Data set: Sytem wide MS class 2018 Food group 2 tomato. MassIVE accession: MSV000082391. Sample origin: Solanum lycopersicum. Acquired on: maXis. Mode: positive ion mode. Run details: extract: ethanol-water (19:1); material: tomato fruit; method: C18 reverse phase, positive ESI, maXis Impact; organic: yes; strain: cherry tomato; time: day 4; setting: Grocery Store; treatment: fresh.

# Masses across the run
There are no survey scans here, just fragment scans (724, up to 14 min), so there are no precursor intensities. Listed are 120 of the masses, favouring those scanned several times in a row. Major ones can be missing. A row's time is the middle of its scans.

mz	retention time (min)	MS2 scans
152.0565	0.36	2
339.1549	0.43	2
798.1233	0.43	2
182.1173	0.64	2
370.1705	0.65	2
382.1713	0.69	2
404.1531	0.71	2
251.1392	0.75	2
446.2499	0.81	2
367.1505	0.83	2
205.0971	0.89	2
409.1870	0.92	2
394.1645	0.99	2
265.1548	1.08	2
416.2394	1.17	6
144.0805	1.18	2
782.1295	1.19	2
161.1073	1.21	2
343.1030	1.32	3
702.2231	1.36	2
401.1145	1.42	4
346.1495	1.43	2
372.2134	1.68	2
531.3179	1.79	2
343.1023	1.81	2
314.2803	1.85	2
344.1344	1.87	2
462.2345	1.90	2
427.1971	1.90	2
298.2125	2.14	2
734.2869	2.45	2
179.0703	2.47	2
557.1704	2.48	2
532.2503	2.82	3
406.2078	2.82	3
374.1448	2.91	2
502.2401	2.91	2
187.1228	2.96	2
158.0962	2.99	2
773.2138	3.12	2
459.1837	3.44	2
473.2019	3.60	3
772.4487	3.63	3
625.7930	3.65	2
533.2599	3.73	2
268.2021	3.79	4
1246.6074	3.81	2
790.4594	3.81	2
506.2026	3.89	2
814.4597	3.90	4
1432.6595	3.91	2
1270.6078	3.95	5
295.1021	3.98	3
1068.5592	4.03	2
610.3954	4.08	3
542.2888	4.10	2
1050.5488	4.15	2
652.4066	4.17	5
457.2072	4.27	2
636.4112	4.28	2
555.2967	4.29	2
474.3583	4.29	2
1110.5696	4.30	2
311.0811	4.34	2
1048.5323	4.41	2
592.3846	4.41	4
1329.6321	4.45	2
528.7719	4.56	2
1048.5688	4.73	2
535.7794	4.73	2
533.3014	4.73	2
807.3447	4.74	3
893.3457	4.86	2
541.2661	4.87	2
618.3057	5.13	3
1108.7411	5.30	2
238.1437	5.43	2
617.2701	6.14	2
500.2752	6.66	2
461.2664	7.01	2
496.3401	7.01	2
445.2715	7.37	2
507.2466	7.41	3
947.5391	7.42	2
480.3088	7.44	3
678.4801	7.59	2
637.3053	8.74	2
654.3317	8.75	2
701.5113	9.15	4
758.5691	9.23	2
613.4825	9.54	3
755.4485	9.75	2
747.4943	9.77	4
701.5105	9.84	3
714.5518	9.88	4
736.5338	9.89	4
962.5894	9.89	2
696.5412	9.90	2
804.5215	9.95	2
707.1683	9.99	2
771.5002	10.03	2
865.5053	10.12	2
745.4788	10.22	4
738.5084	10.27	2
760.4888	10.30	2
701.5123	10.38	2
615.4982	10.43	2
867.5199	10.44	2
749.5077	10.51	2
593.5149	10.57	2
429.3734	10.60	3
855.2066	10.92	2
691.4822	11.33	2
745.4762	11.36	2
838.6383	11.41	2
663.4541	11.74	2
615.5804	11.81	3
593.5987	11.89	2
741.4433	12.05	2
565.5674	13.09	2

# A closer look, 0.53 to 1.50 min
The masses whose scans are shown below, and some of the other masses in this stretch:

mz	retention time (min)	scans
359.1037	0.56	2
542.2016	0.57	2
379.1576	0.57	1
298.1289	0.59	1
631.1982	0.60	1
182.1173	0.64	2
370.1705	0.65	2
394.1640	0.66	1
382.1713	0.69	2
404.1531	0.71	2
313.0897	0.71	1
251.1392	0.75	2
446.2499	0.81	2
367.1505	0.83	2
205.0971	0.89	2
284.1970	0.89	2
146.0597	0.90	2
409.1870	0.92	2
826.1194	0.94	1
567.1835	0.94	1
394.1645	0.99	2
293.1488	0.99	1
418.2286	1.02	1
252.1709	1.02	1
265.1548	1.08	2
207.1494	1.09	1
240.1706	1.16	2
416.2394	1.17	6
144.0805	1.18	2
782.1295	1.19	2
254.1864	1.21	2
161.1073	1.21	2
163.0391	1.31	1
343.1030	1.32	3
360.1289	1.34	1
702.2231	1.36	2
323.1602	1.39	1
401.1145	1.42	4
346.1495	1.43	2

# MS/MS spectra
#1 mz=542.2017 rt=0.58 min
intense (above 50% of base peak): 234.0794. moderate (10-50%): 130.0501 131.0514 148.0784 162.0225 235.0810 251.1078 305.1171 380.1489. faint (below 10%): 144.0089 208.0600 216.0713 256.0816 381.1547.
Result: C20H36N3O12S+; most likely C20H35N3O12S as [M+H]+. No structure assigned. (p = 0.95).
Fragment ions:
130.0501: C5H8NO3+
148.0784: C6H14NOS+
162.0225: C5H8NO3S+
208.0600: C10H10NO4+
216.0713: C5H14NO8+
234.0794: C9H16NO4S+
251.1078: C12H17N3OS+•
256.0816: C11H14NO6+
305.1171: C12H21N2O5S+
380.1489: C14H26N3O7S+

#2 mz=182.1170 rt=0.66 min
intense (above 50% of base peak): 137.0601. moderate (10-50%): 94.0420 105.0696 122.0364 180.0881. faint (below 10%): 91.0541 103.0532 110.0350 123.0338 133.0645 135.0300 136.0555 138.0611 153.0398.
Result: Ion formula C10H16NO2+; adduct and structure open. (p = 0.99).
Fragment ions:
91.0541: C7H7+
94.0420: C6H6O+•
103.0532: C8H7+
105.0696: C8H9+
122.0364: C7H6O2+•
133.0645: C9H9O+
137.0601: C8H9O2+

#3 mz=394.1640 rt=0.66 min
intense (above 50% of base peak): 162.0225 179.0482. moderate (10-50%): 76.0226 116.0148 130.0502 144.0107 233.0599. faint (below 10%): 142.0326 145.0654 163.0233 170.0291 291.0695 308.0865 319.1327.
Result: C15H28N3O7S+; most likely C15H27N3O7S as [M+H]+. No structure assigned. (p = 0.94).
Structure candidates for C15H27N3O7S [M+H]+, most likely first:
0.14 CC(C)(CCO)SCC(NC(=O)CCC(N)C(=O)O)C(=O)NCC(=O)O
0.86 other
Fragment ions:
130.0502: C5H8NO3+
142.0326: C6H8NOS+
144.0107: C5H6NO2S+
145.0654: C10H9O+
162.0225: C5H8NO3S+
170.0291: C3H8NO7+
233.0599: C8H13N2O4S+
319.1327: C13H23N2O5S+

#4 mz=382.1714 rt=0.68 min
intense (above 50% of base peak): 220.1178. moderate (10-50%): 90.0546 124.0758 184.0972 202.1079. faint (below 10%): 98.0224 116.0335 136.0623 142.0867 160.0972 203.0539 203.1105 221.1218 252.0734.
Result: Tentatively CC(C)(COC1OC(CO)C(O)C(O)C1O)C(O)C(=O)NCCC(=O)O or a related isomer (C15H27NO10, [M+H]+). (p = 0.56).
Structure candidates for C15H27NO10 [M+H]+, most likely first:
0.24 CC(C)(COC1OC(CO)C(O)C(O)C1O)C(O)C(=O)NCCC(=O)O
0.76 other
Fragment ions:
90.0546: C3H8NO2+
116.0335: C4H6NO3+
124.0758: C7H10NO+
142.0867: C7H12NO2+
160.0972: C7H14NO3+
184.0972: C9H14NO3+
202.1079: C9H16NO4+
220.1178: C9H18NO5+

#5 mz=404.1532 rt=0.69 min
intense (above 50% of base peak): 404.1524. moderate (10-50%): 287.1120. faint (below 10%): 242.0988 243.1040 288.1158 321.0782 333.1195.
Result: Elutes with scan 4, and together they fit one molecule, C15H27NO10, as [M+H]+ there and [M+Na]+ here. The ion is then C15H27NNaO10+.
Structure candidates for C15H27NO10 [M+Na]+, most likely first:
0.19 CC(C)(COC1OC(CO)C(O)C(O)C1O)C(O)C(=O)NCCC(=O)O
0.81 other
Fragment ions:
242.0988: C9H17NNaO5+
287.1120: C13H19O7+
321.0782: C10H18NaO10+
404.1524: C15H27NNaO10+ precursor

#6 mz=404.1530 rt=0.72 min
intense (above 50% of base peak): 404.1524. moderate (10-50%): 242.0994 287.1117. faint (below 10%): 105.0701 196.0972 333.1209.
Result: Appears at about the same time as scan 4, and together they fit one molecule, C15H27NO10, as [M+H]+ there and [M+Na]+ here. The ion is then C15H27NNaO10+.
Structure candidates for C15H27NO10 [M+Na]+, most likely first:
0.19 CC(C)(COC1OC(CO)C(O)C(O)C1O)C(O)C(=O)NCCC(=O)O
0.81 other
Fragment ions:
105.0701: C8H9+
196.0972: C10H14NO3+
242.0994: C9H17NNaO5+
287.1117: C13H19O7+
404.1524: C15H27NNaO10+ precursor

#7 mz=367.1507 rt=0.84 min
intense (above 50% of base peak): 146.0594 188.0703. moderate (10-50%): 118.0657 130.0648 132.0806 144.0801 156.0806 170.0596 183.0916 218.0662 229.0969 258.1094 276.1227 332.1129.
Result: 1-beta-D-Glucopyranosyl-L-tryptophan, C17H22N2O7, [M+H]+, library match (level 2). SMILES NC(Cc1cn(C2OC(CO)C(O)C(O)C2O)c2ccccc12)C(=O)O.
Fragment ions:
118.0657: C8H8N+
130.0648: C9H8N+ indolylmethyl (quinolinium)
132.0806: C9H10N+
144.0801: C10H10N+
146.0594: C9H8NO+
156.0806: C11H10N+
170.0596: C11H8NO+
183.0916: C12H11N2+
188.0703: C11H10NO2+
218.0662: C8H12NO6+
229.0969: C13H13N2O2+
258.1094: C12H18O6+•
276.1227: C15H18NO4+
332.1129: C17H18NO6+

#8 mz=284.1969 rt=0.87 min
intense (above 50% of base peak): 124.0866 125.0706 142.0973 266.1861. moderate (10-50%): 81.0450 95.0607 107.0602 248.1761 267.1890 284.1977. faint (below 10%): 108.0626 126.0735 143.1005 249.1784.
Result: Ion formula C14H26N3O3+; adduct and structure open. (p = 1.00).
Fragment ions:
81.0450: C4H5N2+
95.0607: C5H7N2+
107.0602: C6H7N2+
124.0866: C6H10N3+
125.0706: C6H9N2O+
142.0973: C6H12N3O+
248.1761: C14H22N3O+
266.1861: C14H24N3O2+
284.1977: C14H26N3O3+ precursor

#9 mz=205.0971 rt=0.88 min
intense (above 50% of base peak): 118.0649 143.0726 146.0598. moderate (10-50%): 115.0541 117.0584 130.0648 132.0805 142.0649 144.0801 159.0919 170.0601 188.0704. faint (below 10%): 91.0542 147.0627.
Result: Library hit: Tryptophan; C11H12N2O2; [M+H]+; NC(Cc1c[nH]c2ccccc12)C(=O)O.
Fragment ions:
91.0542: C7H7+
115.0541: C9H7+
118.0649: C8H8N+ from *c1c[nH]c2ccccc12
130.0648: C9H8N+ indolylmethyl (quinolinium)
132.0805: C9H10N+ from *Cc1c[nH]c2ccccc12
142.0649: C10H8N+
143.0726: C10H9N+•
144.0801: C10H10N+
146.0598: C9H8NO+
159.0919: C10H11N2+ tryptophan immonium
170.0601: C11H8NO+
188.0704: C11H10NO2+

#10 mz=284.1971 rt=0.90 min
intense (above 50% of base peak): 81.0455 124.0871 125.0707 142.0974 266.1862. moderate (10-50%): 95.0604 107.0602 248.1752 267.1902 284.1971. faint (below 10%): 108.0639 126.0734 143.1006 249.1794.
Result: C14H26N3O3+; most likely C14H25N3O3 as [M+H]+. No structure assigned. (p = 0.99).
Structure candidates for C14H25N3O3 [M+H]+, most likely first:
0.07 CCCCCC(O)CC(=O)NC(CO)Cc1cnc[nH]1 (in silico)
0.03 CCC(O)CCCCC(=O)NC(CO)Cc1cnc[nH]1 (in silico)
0.03 O=C(CCCCCCCO)NC(CO)Cc1cnc[nH]1 (in silico)
0.87 other
Fragment ions:
81.0455: C4H5N2+
95.0604: C5H7N2+
107.0602: C6H7N2+
124.0871: C6H10N3+
125.0707: C6H9N2O+
142.0974: C6H12N3O+
248.1752: C14H22N3O+
266.1862: C14H24N3O2+
284.1971: C14H26N3O3+ precursor

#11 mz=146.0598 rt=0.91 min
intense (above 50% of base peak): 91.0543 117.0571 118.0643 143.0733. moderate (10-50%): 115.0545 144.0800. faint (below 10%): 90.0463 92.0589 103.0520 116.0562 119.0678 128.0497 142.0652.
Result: Ion formula C9H8NO+; adduct and structure open. Possibly formed in the source. (p = 1.00).
Fragment ions:
91.0543: C7H7+
117.0571: C8H7N+•
118.0643: C8H8N+
128.0497: C9H6N+

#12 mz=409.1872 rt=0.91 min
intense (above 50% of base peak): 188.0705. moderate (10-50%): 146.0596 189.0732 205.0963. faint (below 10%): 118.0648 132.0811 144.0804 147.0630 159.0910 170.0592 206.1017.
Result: Elutes with scan 9, and together they fit one molecule, C11H12N2O2, as [M+H]+ there and [2M+H]+ here. The ion is then C22H25N4O4+.
Fragment ions:
144.0804: C10H10N+
146.0596: C9H8NO+
159.0910: C10H11N2+
188.0705: C11H10NO2+
205.0963: C11H13N2O2+

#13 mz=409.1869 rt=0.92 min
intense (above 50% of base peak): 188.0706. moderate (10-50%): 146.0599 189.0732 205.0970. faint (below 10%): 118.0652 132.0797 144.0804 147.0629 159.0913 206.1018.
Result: Elutes with scan 9, and together they fit one molecule, C11H12N2O2, as [M+H]+ there and [2M+H]+ here. That would make the ion C22H25N4O4+.
Fragment ions:
144.0804: C10H10N+
146.0599: C9H8NO+
159.0913: C10H11N2+
188.0706: C11H10NO2+
205.0970: C11H13N2O2+

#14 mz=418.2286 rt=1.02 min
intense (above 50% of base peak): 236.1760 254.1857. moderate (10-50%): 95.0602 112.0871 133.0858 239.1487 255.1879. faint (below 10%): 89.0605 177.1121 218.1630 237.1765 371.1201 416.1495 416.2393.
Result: Ion formula probably C16H36NO11+. This ion alone may not settle the call.

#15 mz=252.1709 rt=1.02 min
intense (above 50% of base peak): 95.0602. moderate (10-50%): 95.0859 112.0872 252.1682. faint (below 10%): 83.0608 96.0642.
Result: Candidate ion formulas, none certain: C13H22N3O2+ 0.73. If right, neutral C13H21N3O2, [M+H]+. Under C13H22N3O2+: fragments: 112.0872 C5H10N3+, 95.0859 C7H11+, 95.0602 C5H7N2+, 83.0608 C4H7N2+. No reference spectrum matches.

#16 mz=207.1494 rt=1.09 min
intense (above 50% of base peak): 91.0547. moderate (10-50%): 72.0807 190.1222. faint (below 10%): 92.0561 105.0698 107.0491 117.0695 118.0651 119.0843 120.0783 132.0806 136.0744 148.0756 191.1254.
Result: C12H19N2O+; most likely C12H18N2O as [M+H]+. No structure assigned. (p = 0.98). Likely class: Benzene and substituted derivatives.
Structure candidates for C12H18N2O [M+H]+, most likely first:
0.21 N-(4-aminobutyl)-2-phenylacetamide, NCCCCNC(=O)Cc1ccccc1 (in silico)
0.79 other
Fragment ions:
72.0807: C4H10N+
91.0547: C7H7+
105.0698: C8H9+
148.0756: C9H10NO+
190.1222: C12H16NO+

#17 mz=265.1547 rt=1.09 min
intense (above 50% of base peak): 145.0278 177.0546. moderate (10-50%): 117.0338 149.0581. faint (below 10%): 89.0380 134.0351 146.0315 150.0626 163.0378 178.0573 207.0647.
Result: Level 2: Feruloylputrescine | C14H20N2O3 | [M+H]+ | COc1cc(C=CC(=O)NCCCCN)ccc1O.
Fragment ions:
89.0380: C7H5+
117.0338: C8H5O+
145.0278: C9H5O2+
177.0546: C10H9O3+ feruloyl acylium

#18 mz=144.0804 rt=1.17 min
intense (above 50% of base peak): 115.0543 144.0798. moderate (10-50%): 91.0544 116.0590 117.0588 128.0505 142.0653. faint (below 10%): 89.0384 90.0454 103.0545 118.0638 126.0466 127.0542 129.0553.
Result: Ion formula C10H10N+; adduct and structure open. (p = 1.00).
Fragment ions:
89.0384: C7H5+
91.0544: C7H7+
103.0545: C8H7+
115.0543: C9H7+
127.0542: C10H7+
144.0798: C10H10N+ precursor

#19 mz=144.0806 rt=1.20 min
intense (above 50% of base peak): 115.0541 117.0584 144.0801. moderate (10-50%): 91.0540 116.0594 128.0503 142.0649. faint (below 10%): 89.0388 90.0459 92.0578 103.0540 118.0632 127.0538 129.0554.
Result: Ion formula C10H10N+; adduct and structure open. (p = 1.00).
Fragment ions:
89.0388: C7H5+
91.0540: C7H7+
103.0540: C8H7+
115.0541: C9H7+
127.0538: C10H7+
128.0503: C9H6N+
144.0801: C10H10N+ precursor

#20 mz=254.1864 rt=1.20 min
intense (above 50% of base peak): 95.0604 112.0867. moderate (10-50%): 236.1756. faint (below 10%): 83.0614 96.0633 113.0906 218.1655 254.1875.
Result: Ion formula C13H24N3O2+; adduct and structure open. (p = 1.00).
Fragment ions:
95.0604: C5H7N2+
112.0867: C5H10N3+
218.1655: C13H20N3+
236.1756: C13H22N3O+
254.1875: C13H24N3O2+ precursor

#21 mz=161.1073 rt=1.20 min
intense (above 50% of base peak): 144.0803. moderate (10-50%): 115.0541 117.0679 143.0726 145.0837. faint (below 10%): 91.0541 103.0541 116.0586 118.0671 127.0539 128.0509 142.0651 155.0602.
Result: Likely Tryptamine, NCCc1c[nH]c2ccccc12 (C10H12N2, [M+H]+). (p = 0.83). Likely class: Indoles and derivatives.
Structure candidates for C10H12N2 [M+H]+, most likely first:
0.83 Tryptamine, NCCc1c[nH]c2ccccc12
0.17 other
Fragment ions:
91.0541: C7H7+
103.0541: C8H7+
115.0541: C9H7+
143.0726: C10H9N+•
144.0803: C10H10N+

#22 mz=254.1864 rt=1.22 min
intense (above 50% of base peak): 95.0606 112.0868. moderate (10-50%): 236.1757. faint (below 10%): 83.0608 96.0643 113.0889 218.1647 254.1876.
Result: Ion formula C13H24N3O2+; adduct and structure open. (p = 1.00).
Fragment ions:
95.0606: C5H7N2+
112.0868: C5H10N3+
218.1647: C13H20N3+
236.1757: C13H22N3O+
254.1876: C13H24N3O2+ precursor

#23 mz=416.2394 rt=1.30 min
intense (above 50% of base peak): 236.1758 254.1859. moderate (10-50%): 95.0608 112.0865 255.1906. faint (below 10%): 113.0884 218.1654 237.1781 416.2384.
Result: C19H34N3O7+; most likely C19H33N3O7 as [M+H]+. No structure assigned. (p = 0.81).
Fragment ions:
95.0608: C5H7N2+
112.0865: C5H10N3+
218.1654: C13H20N3+
236.1758: C13H22N3O+
254.1859: C13H24N3O2+
416.2384: C19H34N3O7+ precursor

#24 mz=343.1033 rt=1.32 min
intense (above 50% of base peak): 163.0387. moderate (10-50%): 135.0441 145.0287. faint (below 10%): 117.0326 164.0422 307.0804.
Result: Tentatively Caffeic acid hexoside, O=C(C=Cc1ccc(O)c(O)c1)OC1OC(CO)C(O)C(O)C1O or a related isomer (C15H18O9, [M+H]+). (p = 0.60). Likely class: Cinnamic acids and derivatives.
Fragment ions:
135.0441: C8H7O2+
145.0287: C9H5O2+
163.0387: C9H7O3+

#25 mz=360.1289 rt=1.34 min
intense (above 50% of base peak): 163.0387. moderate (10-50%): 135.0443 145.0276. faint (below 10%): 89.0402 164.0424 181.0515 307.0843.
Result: Appears at about the same time as scan 24, and the two masses fit one molecule, C15H18O9, as [M+H]+ there and [M+NH4]+ here. So this ion is probably C15H22NO9+.
Fragment ions:
135.0443: C8H7O2+
145.0276: C9H5O2+
163.0387: C9H7O3+

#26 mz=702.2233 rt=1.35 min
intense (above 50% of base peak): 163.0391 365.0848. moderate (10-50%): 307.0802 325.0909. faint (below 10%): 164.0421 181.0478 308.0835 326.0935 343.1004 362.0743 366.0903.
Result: Comes out with scan 24, and the two masses fit one molecule, C15H18O9, as [M+H]+ there and [2M+NH4]+ here. So this ion is probably C30H40NO18+.
Structure candidates for C30H36O18 [M+NH4]+, most likely first:
0.13 O=C(C=Cc1ccc(O)c(O)c1)OCC1OC(OC23C=COC(OC4OC(CO)C(O)C(O)C4O)C2C(CO)=CC3=O)C(O)C(O)C1O (in silico)
0.87 other
Fragment ions:
163.0391: C9H7O3+
307.0802: C15H15O7+
325.0909: C15H17O8+
365.0848: C17H17O9+

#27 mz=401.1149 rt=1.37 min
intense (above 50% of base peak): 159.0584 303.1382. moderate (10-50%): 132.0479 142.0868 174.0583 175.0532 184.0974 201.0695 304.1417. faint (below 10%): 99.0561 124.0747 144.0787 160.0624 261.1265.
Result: [M+H]+ of C13H25N2O8PS; best candidate, uncertain: S-acetylphosphopantotheine, CC(=O)SCCNC(=O)CCNC(=O)C(O)C(C)(C)COP(=O)(O)O. (p = 0.68).
Structure candidates for C13H25N2O8PS [M+H]+, most likely first:
0.68 S-acetylphosphopantotheine, CC(=O)SCCNC(=O)CCNC(=O)C(O)C(C)(C)COP(=O)(O)O
0.32 other
Fragment ions:
99.0561: C4H7N2O+
124.0747: C7H10NO+
132.0479: C5H10NOS+
142.0868: C7H12NO2+
159.0584: C6H11N2OS+
174.0583: C7H12NO2S+
175.0532: C6H11N2O2S+
184.0974: C9H14NO3+
201.0695: C8H13N2O2S+
261.1265: C11H21N2O3S+
303.1382: C13H23N2O4S+

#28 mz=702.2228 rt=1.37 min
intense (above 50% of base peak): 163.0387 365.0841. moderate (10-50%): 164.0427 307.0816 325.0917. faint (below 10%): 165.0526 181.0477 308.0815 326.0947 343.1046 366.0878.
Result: Elutes with scan 24, and together they fit one molecule, C15H18O9, as [M+H]+ there and [2M+NH4]+ here. The ion is then C30H40NO18+.
Fragment ions:
163.0387: C9H7O3+
307.0816: C15H15O7+
308.0815: C7H18NO12+
325.0917: C15H17O8+

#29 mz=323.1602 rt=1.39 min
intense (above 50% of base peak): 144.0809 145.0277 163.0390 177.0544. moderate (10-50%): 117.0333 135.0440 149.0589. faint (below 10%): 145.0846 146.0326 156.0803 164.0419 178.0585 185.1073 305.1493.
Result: C16H23N2O5+; most likely C16H22N2O5 as [M+H]+. No structure assigned. (p = 0.77).
Fragment ions:
117.0333: C8H5O+
135.0440: C8H7O2+
144.0809: C10H10N+
145.0277: C9H5O2+
149.0589: C9H9O2+
156.0803: C11H10N+
163.0390: C9H7O3+
177.0544: C10H9O3+
185.1073: C12H13N2+

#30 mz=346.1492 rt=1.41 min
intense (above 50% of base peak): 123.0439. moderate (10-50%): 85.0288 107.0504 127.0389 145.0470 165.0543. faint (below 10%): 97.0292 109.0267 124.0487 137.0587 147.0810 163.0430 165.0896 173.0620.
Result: By mass alone: 127.0389 C6H7O3+, 123.0439 C7H7O2+, 85.0288 C4H5O2+. Formula: undetermined. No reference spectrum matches.

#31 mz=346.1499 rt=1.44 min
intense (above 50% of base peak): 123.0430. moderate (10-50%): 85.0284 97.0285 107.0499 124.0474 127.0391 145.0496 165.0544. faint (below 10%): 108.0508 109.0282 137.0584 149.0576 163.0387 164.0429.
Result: By mass alone: 145.0496 C6H9O4+, 127.0391 C6H7O3+, 109.0282 C6H5O2+, 97.0285 C5H5O2+, 85.0284 C4H5O2+. Formula: undetermined. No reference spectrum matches.

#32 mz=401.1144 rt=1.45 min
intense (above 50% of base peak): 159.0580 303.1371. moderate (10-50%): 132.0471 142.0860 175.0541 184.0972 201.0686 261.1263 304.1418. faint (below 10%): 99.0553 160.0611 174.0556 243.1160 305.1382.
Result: [M+H]+ of C13H25N2O8PS; best candidate, uncertain: S-acetylphosphopantotheine, CC(=O)SCCNC(=O)CCNC(=O)C(O)C(C)(C)COP(=O)(O)O. (p = 0.69).
Structure candidates for C13H25N2O8PS [M+H]+, most likely first:
0.69 S-acetylphosphopantotheine, CC(=O)SCCNC(=O)CCNC(=O)C(O)C(C)(C)COP(=O)(O)O
0.31 other
Fragment ions:
99.0553: C4H7N2O+
132.0471: C5H10NOS+
142.0860: C7H12NO2+
159.0580: C6H11N2OS+
174.0556: C10H8NO2+
175.0541: C6H11N2O2S+
184.0972: C9H14NO3+
201.0686: C8H13N2O2S+
243.1160: C11H19N2O2S+
261.1263: C11H21N2O3S+
303.1371: C13H23N2O4S+

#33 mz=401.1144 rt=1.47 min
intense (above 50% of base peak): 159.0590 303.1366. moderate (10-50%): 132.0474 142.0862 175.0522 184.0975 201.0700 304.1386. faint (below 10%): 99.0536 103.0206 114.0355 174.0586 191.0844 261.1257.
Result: [M+H]+ of C13H25N2O8PS; best candidate, uncertain: S-acetylphosphopantotheine, CC(=O)SCCNC(=O)CCNC(=O)C(O)C(C)(C)COP(=O)(O)O. (p = 0.68). Likely class: Carboxylic acids and derivatives.
Structure candidates for C13H25N2O8PS [M+H]+, most likely first:
0.68 S-acetylphosphopantotheine, CC(=O)SCCNC(=O)CCNC(=O)C(O)C(C)(C)COP(=O)(O)O
0.32 other
Fragment ions:
103.0206: C4H7OS+
132.0474: C5H10NOS+
142.0862: C7H12NO2+
159.0590: C6H11N2OS+
174.0586: C7H12NO2S+
175.0522: C7H12O3P+
184.0975: C9H14NO3+
191.0844: C7H15N2O2S+
303.1366: C13H23N2O4S+

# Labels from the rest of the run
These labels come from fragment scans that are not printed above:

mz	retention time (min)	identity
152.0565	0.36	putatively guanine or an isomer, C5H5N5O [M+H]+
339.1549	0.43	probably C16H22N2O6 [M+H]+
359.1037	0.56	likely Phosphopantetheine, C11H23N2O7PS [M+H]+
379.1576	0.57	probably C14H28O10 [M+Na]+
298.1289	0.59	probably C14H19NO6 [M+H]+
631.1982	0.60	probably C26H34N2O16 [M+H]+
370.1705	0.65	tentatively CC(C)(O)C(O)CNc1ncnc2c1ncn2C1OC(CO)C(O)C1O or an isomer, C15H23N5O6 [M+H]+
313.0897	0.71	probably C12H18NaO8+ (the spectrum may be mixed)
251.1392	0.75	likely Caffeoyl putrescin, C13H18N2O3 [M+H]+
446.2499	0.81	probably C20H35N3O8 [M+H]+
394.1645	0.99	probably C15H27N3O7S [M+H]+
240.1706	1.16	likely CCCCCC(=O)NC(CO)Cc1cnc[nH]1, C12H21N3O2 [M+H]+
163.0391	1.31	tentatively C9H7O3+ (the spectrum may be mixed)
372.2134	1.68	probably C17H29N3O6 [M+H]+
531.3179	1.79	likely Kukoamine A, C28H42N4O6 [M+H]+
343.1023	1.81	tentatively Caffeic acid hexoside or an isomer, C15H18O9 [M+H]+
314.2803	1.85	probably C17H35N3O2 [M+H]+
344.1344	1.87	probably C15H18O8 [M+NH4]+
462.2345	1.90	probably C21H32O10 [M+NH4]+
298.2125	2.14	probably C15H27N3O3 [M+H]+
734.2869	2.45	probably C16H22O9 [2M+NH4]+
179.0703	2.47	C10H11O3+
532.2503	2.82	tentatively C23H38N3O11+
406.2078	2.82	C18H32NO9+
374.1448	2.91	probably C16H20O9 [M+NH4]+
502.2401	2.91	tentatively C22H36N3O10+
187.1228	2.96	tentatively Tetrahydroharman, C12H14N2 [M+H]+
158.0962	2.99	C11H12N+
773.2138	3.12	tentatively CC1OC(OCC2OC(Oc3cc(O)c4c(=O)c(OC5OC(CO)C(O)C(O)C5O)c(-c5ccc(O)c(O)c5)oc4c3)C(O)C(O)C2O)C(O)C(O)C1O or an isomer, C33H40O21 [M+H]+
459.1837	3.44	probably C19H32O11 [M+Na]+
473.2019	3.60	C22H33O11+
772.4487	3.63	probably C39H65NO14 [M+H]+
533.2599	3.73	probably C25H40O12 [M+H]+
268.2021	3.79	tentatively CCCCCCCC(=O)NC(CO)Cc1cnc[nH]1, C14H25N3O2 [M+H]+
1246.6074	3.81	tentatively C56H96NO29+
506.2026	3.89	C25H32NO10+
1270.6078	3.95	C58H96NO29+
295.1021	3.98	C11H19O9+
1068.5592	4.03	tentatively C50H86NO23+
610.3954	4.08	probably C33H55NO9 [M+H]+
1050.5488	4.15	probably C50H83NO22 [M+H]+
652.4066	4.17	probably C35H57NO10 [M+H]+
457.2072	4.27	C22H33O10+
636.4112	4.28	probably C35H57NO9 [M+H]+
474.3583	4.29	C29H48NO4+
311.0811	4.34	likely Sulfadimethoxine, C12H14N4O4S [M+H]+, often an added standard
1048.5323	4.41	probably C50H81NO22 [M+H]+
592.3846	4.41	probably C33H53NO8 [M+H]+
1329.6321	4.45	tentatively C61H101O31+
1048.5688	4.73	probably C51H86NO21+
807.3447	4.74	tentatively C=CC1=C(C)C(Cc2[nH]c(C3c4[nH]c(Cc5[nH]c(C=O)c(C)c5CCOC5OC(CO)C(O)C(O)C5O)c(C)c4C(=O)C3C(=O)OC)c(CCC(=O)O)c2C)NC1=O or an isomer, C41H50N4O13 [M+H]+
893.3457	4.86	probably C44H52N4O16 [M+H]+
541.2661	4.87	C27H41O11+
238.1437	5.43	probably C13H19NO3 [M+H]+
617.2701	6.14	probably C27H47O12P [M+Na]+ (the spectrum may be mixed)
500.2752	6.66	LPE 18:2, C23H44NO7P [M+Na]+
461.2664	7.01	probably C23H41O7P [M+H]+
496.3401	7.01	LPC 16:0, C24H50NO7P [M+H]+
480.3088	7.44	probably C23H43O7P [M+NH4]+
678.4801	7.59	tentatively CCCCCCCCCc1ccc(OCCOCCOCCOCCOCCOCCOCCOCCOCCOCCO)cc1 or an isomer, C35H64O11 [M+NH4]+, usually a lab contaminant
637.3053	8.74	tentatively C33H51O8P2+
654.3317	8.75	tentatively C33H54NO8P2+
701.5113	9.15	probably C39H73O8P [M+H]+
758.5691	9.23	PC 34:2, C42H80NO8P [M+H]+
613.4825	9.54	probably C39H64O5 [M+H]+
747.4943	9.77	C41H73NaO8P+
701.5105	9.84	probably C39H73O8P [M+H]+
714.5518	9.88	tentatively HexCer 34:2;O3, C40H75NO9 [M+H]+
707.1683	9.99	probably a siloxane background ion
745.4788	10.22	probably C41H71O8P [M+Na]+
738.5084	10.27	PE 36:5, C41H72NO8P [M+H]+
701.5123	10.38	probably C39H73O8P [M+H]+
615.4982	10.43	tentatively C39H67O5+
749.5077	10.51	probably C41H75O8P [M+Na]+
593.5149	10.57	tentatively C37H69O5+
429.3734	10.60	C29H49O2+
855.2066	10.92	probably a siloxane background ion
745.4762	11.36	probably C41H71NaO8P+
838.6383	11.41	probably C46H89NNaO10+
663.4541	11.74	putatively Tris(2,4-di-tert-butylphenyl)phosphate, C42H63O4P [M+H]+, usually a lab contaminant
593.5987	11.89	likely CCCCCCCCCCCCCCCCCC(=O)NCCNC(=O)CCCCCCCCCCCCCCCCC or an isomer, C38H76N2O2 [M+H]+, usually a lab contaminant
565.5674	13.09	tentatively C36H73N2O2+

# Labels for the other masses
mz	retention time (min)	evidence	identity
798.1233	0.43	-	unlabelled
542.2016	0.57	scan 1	probably C20H35N3O12S [M+H]+
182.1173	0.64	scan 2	C10H16NO2+
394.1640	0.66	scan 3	probably C15H27N3O7S [M+H]+
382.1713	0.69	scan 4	tentatively CC(C)(COC1OC(CO)C(O)C(O)C1O)C(O)C(=O)NCCC(=O)O or an isomer, C15H27NO10 [M+H]+
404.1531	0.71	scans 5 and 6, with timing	probably [M+Na]+ of the molecule that gives 382.1713 (C15H27NO10)
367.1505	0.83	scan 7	putatively 1-beta-D-Glucopyranosyl-L-tryptophan, C17H22N2O7 [M+H]+
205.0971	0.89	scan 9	putatively Tryptophan, C11H12N2O2 [M+H]+
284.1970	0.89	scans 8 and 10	probably C14H25N3O3 [M+H]+
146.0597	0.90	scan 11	C9H8NO+
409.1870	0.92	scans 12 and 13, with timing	probably [2M+H]+ of the molecule that gives 205.0971 (putatively Tryptophan)
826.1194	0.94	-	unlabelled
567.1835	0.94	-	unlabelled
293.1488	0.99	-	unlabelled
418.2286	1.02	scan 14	tentatively C16H36NO11+
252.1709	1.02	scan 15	unlabelled
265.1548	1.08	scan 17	putatively Feruloylputrescine, C14H20N2O3 [M+H]+
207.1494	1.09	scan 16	probably C12H18N2O [M+H]+
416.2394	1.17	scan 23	probably C19H33N3O7 [M+H]+
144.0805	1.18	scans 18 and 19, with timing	probably [M+H-NH3]+ of the molecule that gives 161.1073 (likely Tryptamine)
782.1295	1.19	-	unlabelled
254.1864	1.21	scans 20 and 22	C13H24N3O2+
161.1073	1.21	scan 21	likely Tryptamine, C10H12N2 [M+H]+
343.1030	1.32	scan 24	tentatively Caffeic acid hexoside or an isomer, C15H18O9 [M+H]+
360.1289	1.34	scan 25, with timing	probably [M+NH4]+ of the molecule that gives 343.1030 (tentatively Caffeic acid hexoside or an isomer)
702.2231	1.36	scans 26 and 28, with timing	probably [2M+NH4]+ of the molecule that gives 343.1030 (tentatively Caffeic acid hexoside or an isomer)
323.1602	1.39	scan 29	probably C16H22N2O5 [M+H]+
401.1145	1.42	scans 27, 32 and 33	tentatively S-acetylphosphopantotheine, C13H25N2O8PS [M+H]+
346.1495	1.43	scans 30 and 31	unlabelled
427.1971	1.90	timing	probably [M+H-H2O]+ of the molecule that gives 462.2345 (C21H32O10)
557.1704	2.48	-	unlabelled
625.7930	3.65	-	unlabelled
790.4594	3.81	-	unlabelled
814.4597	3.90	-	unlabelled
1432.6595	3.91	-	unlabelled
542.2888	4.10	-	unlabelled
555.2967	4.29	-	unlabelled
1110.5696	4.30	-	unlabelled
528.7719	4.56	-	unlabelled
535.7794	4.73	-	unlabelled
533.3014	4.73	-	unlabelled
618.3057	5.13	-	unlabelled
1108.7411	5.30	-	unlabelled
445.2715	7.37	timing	probably [M+H-H2O]+ of the molecule that gives 480.3088 (C23H43O7P)
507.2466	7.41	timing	probably [M+2Na-H]+ of the molecule that gives 480.3088 (C23H43O7P)
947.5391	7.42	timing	probably [2M+Na]+ of the molecule that gives 480.3088 (C23H43O7P)
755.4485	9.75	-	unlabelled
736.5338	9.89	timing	probably [M+Na]+ of the molecule that gives 714.5518 (tentatively HexCer 34:2;O3)
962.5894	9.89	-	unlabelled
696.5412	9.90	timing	probably [M+H-H2O]+ of the molecule that gives 714.5518 (tentatively HexCer 34:2;O3)
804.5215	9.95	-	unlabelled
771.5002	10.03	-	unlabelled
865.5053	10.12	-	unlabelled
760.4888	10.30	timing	probably [M+Na]+ of the molecule that gives 738.5084 (PE 36:5)
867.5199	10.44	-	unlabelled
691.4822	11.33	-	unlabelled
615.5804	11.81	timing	probably [M+Na]+ of the molecule that gives 593.5987 (C38H76N2O2), usually a lab contaminant
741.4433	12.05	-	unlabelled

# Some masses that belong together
- At 0.69 min, 2 masses probably come from one molecule, tentatively CC(C)(COC1OC(CO)C(O)C(O)C1O)C(O)C(=O)NCCC(=O)O or an isomer (C15H27NO10): 382.1713 [M+H]+ and 404.1531 [M+Na]+.
- At 0.89 min, 2 masses probably come from one molecule, putatively Tryptophan (C11H12N2O2): 205.0971 [M+H]+ and 409.1870 [2M+H]+.
- At 1.21 min, 2 masses probably come from one molecule, likely Tryptamine (C10H12N2): 161.1073 [M+H]+ and 144.0805 [M+H-NH3]+.
- At 1.32 min, 3 masses probably come from one molecule, tentatively Caffeic acid hexoside or an isomer (C15H18O9): 343.1030 [M+H]+, 360.1289 [M+NH4]+ and 702.2231 [2M+NH4]+.
- At 1.90 min, 2 masses probably come from one molecule, C21H32O10: 462.2345 [M+NH4]+ and 427.1971 [M+H-H2O]+.
- At 7.44 min, 4 masses probably come from one molecule, C23H43O7P: 480.3088 [M+NH4]+, 445.2715 [M+H-H2O]+, 507.2466 [M+2Na-H]+ and 947.5391 [2M+Na]+.
- At 9.88 min, 3 masses probably come from one molecule, tentatively HexCer 34:2;O3 (C40H75NO9): 714.5518 [M+H]+, 736.5338 [M+Na]+ and 696.5412 [M+H-H2O]+.
- At 10.27 min, 2 masses probably come from one molecule, PE 36:5 (C41H72NO8P): 738.5084 [M+H]+ and 760.4888 [M+Na]+.
- At 11.89 min, 2 masses probably come from one molecule, likely CCCCCCCCCCCCCCCCCC(=O)NCCNC(=O)CCCCCCCCCCCCCCCCC or an isomer (C38H76N2O2), usually a lab contaminant: 593.5987 [M+H]+ and 615.5804 [M+Na]+.